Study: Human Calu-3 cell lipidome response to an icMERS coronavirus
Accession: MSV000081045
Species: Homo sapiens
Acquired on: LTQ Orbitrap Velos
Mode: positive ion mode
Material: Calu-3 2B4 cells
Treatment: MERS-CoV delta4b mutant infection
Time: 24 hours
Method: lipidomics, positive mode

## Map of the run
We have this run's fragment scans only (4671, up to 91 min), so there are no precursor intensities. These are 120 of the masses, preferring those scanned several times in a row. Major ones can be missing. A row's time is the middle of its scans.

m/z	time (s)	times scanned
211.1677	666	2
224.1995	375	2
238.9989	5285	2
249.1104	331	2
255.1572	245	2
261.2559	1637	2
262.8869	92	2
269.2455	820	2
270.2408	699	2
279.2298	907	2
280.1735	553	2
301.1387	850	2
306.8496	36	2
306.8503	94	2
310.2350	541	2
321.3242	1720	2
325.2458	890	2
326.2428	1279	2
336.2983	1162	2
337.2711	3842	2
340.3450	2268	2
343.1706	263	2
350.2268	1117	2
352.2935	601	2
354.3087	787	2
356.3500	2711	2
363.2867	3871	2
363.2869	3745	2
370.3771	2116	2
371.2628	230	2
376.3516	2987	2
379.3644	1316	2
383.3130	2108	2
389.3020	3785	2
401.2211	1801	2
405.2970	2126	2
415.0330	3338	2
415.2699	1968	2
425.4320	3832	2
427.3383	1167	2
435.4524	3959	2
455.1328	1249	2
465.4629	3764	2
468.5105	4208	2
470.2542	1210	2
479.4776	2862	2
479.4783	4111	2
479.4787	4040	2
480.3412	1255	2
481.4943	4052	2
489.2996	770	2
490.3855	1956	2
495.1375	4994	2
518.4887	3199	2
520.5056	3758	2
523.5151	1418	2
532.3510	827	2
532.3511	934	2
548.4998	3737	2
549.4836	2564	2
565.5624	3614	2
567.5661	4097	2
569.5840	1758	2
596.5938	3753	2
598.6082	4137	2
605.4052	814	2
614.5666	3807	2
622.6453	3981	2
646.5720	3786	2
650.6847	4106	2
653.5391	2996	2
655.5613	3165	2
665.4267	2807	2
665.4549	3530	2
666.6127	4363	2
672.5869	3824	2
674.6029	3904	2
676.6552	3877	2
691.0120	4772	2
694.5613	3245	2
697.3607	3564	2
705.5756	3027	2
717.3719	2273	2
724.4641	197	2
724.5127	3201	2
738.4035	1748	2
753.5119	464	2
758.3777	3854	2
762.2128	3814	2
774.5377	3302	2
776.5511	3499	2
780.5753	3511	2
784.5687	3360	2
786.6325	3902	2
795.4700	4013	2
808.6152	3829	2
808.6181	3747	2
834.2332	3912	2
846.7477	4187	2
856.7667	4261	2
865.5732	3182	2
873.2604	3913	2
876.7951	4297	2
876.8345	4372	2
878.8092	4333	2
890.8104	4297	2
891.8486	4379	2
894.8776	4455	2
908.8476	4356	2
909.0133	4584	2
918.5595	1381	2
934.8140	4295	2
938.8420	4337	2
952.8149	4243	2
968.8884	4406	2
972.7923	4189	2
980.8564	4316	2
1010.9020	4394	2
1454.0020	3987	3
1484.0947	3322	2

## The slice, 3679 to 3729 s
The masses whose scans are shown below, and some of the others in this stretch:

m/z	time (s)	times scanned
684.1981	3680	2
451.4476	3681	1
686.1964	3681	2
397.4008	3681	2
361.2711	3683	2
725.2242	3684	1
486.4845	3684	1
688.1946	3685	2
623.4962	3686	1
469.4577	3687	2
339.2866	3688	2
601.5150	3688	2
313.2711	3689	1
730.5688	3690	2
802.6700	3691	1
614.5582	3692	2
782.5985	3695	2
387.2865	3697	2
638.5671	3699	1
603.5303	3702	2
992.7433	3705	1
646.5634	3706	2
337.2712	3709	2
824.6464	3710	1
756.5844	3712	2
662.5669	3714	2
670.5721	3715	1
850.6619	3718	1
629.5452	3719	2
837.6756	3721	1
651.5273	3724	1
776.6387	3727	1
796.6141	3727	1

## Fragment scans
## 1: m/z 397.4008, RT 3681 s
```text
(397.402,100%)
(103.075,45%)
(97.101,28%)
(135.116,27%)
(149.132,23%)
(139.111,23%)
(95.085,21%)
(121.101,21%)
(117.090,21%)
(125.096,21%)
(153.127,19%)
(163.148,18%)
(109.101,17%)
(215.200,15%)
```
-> Tentative composition C26H53O2+. (p = 0.85). Likely class: Fatty Acyls.
Peaks: 95.085 C7H11+; 97.101 C7H13+; 103.075 C5H11O2+; 109.101 C8H13+; 117.090 C6H13O2+; 121.101 C9H13+; 125.096 C8H13O+; 135.116 C10H15+; 139.111 C9H15O+; 149.132 C11H17+; 153.127 C10H17O+; 163.148 C12H19+; 215.200 C13H27O2+; 397.402 precursor

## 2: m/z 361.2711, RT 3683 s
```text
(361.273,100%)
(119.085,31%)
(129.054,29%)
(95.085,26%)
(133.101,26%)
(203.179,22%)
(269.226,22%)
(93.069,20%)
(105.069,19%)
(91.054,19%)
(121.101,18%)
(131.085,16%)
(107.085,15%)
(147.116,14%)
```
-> The ion is C23H37O3+. (p = 1.00).
Peaks: 91.054 C7H7+; 93.069 C7H9+; 95.085 C7H11+; 105.069 C8H9+; 107.085 C8H11+; 119.085 C9H11+; 121.101 C9H13+; 129.054 C6H9O3+; 131.085 C10H11+; 133.101 C10H13+; 147.116 C11H15+; 203.179 C15H23+; 269.226 C20H29+ loss of C3H8O3; 361.273 precursor

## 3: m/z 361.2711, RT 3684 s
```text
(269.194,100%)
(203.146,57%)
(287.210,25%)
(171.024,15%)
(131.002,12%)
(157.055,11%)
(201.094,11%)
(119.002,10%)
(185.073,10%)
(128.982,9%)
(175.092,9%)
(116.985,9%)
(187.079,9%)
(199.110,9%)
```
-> Tentative composition C23H37O3+. Some main peaks are unassigned, so the spectrum may be mixed.

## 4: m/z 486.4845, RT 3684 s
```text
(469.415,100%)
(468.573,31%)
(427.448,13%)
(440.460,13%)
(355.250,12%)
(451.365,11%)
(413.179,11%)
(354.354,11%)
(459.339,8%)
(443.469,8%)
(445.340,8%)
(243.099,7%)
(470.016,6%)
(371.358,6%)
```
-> Tentative composition C30H64NO3+. A better scan would help confirm this.

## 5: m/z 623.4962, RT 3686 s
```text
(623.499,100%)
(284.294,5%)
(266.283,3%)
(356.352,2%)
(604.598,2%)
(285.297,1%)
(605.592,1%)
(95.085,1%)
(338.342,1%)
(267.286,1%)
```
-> Tentative composition C39H68NaO4+. This ion alone may not settle the call.

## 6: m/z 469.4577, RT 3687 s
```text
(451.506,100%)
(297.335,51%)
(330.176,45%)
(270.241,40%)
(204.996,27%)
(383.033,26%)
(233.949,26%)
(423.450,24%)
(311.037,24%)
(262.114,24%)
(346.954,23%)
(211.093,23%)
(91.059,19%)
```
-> Tentative composition C30H61O3+. A better scan would help confirm this.

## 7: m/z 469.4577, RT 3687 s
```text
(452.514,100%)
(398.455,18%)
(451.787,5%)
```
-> Tentative composition C30H61O3+. A better scan would help confirm this. Some main peaks are unassigned, so the spectrum may be mixed.

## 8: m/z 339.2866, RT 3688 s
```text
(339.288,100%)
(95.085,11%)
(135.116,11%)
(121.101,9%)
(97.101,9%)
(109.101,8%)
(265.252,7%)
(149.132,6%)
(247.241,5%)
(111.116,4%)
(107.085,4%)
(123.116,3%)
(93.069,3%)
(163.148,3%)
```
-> The ion is C21H39O3+. (p = 1.00).
Peaks: 93.069 C7H9+; 95.085 C7H11+; 97.101 C7H13+; 107.085 C8H11+; 109.101 C8H13+; 111.116 C8H15+; 121.101 C9H13+; 123.116 C9H15+; 135.116 C10H15+; 149.132 C11H17+; 163.148 C12H19+; 247.241 C18H31+ loss of C3H8O3; 265.252 C18H33O+ loss of C3H6O2; 339.288 precursor

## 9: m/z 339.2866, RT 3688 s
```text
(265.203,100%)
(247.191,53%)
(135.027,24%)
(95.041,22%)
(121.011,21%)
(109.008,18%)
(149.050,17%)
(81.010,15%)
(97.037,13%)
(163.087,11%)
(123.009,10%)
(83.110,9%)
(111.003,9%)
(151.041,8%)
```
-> The ion is C21H39O3+. A better scan would help confirm this. Some main peaks are unassigned, so the spectrum may be mixed.

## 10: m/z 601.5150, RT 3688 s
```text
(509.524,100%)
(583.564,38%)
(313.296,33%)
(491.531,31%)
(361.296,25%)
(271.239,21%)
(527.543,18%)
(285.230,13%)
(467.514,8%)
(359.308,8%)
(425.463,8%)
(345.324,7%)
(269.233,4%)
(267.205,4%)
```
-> Tentative composition C39H69O4+. Some main peaks are unassigned, so the spectrum may be mixed.

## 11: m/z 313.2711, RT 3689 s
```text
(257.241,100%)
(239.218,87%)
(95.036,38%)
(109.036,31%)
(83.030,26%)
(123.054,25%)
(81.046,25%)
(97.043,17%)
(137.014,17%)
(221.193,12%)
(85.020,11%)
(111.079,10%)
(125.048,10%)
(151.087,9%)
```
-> The ion is C19H37O3+. A better scan would help confirm this. Some main peaks are unassigned, so the spectrum may be mixed.

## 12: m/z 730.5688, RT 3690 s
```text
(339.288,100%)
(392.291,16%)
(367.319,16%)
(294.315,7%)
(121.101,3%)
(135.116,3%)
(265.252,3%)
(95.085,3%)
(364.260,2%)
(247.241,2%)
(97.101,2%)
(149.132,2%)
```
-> The ion is C41H81NO7P+. (p = 0.99). Likely class: Glycerophospholipids.
Peaks: 294.315 C20H40N+; 339.288 C21H39O3+; 367.319 C23H43O3+; 392.291 C20H43NO4P+

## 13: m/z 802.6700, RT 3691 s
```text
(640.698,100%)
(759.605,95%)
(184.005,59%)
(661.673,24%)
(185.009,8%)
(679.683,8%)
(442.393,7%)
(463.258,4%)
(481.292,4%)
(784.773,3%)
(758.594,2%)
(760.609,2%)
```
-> The ion is C46H92NO9+. A better scan would help confirm this.

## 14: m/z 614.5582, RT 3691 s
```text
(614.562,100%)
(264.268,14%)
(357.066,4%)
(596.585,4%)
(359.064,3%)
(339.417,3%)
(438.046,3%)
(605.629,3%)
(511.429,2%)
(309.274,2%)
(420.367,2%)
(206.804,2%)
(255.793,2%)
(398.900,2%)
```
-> Likely inorganic or metal-containing ion. A better scan would help confirm this. (p = 0.78)

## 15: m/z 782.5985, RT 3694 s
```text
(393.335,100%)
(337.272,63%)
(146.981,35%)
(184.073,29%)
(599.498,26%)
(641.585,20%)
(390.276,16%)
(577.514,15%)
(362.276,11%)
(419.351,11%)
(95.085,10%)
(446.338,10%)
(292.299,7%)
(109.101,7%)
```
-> Tentative composition C45H85NO7P+. A better scan would help confirm this. (p = 0.87).
Peaks: 95.085 C7H11+; 109.101 C8H13+; 184.073 C5H15NO4P+; 292.299 C20H38N+; 337.272 C21H37O3+; 390.276 C20H41NO4P+; 393.335 C25H45O3+; 419.351 C27H47O3+; 446.338 C24H49NO4P+; 641.585 C43H77O3+

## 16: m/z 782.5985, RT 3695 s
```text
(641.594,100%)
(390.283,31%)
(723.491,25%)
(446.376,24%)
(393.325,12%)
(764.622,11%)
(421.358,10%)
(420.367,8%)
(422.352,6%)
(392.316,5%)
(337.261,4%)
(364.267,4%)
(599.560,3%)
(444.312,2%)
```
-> Tentative composition C45H85NO7P+.

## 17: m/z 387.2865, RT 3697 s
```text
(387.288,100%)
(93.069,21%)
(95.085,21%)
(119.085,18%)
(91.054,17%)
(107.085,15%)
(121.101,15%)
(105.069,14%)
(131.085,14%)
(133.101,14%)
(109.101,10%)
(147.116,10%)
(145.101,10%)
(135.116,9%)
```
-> The ion is C25H39O3+. (p = 0.99).
Peaks: 91.054 C7H7+; 93.069 C7H9+; 95.085 C7H11+; 105.069 C8H9+; 107.085 C8H11+; 109.101 C8H13+; 119.085 C9H11+; 121.101 C9H13+; 131.085 C10H11+; 133.101 C10H13+; 135.116 C10H15+; 145.101 C11H13+; 147.116 C11H15+; 387.288 precursor

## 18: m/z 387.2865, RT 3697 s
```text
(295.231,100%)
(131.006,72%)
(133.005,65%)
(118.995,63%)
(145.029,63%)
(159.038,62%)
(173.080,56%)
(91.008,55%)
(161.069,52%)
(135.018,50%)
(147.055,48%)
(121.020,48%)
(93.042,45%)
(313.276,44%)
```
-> Tentative composition C25H39O3+. Some main peaks are unassigned, so the spectrum may be mixed.

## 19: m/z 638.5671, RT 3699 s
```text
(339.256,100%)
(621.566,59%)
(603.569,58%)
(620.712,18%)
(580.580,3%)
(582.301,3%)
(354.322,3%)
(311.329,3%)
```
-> The ion is C39H76NO5+. A better scan would help confirm this.

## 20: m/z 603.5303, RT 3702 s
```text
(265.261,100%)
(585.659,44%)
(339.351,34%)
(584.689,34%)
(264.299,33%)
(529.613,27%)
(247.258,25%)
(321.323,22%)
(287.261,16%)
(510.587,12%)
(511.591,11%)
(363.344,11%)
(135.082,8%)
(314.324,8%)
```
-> The ion is C39H71O4+. A better scan would help confirm this.

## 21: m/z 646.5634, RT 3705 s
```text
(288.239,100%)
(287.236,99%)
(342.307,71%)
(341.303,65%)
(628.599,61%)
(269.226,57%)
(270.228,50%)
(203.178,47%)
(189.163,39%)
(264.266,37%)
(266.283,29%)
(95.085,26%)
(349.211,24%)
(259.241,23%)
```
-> Fragments with one fitting formula: 95.085 C7H11+.

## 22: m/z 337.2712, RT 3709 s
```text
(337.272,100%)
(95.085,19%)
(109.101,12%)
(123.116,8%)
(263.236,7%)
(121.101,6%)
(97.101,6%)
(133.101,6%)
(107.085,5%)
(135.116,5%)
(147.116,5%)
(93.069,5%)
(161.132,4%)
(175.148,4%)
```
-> The ion is C21H37O3+. (p = 1.00).
Peaks: 93.069 C7H9+; 95.085 C7H11+; 97.101 C7H13+; 107.085 C8H11+; 109.101 C8H13+; 121.101 C9H13+; 123.116 C9H15+; 133.101 C10H13+; 135.116 C10H15+; 147.116 C11H15+; 161.132 C12H17+; 175.148 C13H19+; 263.236 C18H31O+ loss of C3H6O2; 337.272 precursor

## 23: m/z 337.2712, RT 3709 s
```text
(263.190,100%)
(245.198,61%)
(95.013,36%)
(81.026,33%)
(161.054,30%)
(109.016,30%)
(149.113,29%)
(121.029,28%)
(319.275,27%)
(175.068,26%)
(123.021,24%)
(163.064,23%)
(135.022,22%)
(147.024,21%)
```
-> Tentative composition C21H37O3+. Some main peaks are unassigned, so the spectrum may be mixed.

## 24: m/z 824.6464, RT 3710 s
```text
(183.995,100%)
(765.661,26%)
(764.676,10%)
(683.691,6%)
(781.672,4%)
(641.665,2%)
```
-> Tentative composition C48H91NO7P+. A better scan would help confirm this. (p = 0.70)

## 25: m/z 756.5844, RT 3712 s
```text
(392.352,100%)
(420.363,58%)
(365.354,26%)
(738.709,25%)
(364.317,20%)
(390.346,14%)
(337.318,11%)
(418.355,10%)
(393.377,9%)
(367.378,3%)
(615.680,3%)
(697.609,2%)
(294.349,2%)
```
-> The ion is C43H83NO7P+. A better scan would help confirm this.

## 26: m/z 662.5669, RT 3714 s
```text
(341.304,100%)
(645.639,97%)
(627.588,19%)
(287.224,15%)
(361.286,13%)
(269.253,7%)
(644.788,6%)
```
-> Likely formula C41H72O5 ([M+NH4]+, ion C41H76NO5+).

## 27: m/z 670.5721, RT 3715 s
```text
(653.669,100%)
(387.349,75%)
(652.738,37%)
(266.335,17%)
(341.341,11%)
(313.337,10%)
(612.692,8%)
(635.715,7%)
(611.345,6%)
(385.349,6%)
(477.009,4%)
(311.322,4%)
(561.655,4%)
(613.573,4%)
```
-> Tentative composition C43H76NO4+. This ion alone may not settle the call.

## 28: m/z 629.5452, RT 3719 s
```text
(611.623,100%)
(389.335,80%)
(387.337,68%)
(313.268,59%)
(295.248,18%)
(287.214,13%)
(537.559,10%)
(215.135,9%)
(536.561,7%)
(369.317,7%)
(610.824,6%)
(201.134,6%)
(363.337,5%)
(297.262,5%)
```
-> Tentative composition C41H73O4+. Some main peaks are unassigned, so the spectrum may be mixed.

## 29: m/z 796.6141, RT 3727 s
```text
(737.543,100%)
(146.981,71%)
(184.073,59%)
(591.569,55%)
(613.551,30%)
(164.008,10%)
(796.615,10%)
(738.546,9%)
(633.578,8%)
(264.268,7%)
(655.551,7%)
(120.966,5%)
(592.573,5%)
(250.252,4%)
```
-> Tentative composition C44H88NNaO7P+. (p = 0.80). Likely class: Glycerophospholipids.
Peaks: 146.981 C2H5NaO4P+; 164.008 C2H8NNaO4P+; 264.268 C18H34N+; 591.569 C39H75O3+; 737.543 C41H79NaO7P+ loss of C3H9N; 796.615 precursor

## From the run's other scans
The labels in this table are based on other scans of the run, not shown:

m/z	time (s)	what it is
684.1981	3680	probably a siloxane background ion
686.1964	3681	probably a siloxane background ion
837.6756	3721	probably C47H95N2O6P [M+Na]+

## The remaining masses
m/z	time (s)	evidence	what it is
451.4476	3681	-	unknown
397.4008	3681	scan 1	tentatively C26H53O2+
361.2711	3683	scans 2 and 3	C23H37O3+
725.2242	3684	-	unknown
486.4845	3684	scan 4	tentatively C30H64NO3+
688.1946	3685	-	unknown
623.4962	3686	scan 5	tentatively C39H68NaO4+
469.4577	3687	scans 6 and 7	tentatively C30H61O3+
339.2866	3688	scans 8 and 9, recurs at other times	C21H39O3+ (perhaps background, or a peak's tail)
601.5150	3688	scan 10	tentatively C39H69O4+ (the spectrum may be mixed)
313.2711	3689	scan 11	probably C19H37O3+ (the spectrum may be mixed)
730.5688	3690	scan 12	C41H81NO7P+
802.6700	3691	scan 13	probably C46H92NO9+
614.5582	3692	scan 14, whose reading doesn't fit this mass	unknown
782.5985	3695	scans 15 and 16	tentatively C45H85NO7P+
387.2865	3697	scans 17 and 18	C25H39O3+
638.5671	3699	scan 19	probably C39H76NO5+
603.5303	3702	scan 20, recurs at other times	probably C39H71O4+ (perhaps background, or a peak's tail)
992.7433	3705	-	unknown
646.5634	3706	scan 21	unknown
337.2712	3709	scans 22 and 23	C21H37O3+
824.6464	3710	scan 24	tentatively C48H91NO7P+
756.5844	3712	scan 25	probably C43H83NO7P+
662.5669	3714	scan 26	probably C41H72O5 [M+NH4]+
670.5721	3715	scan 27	tentatively C43H76NO4+
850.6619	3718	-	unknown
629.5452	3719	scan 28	tentatively C41H73O4+ (the spectrum may be mixed)
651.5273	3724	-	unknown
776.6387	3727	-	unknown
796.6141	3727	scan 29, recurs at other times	tentatively C44H88NNaO7P+ (perhaps background, or a peak's tail)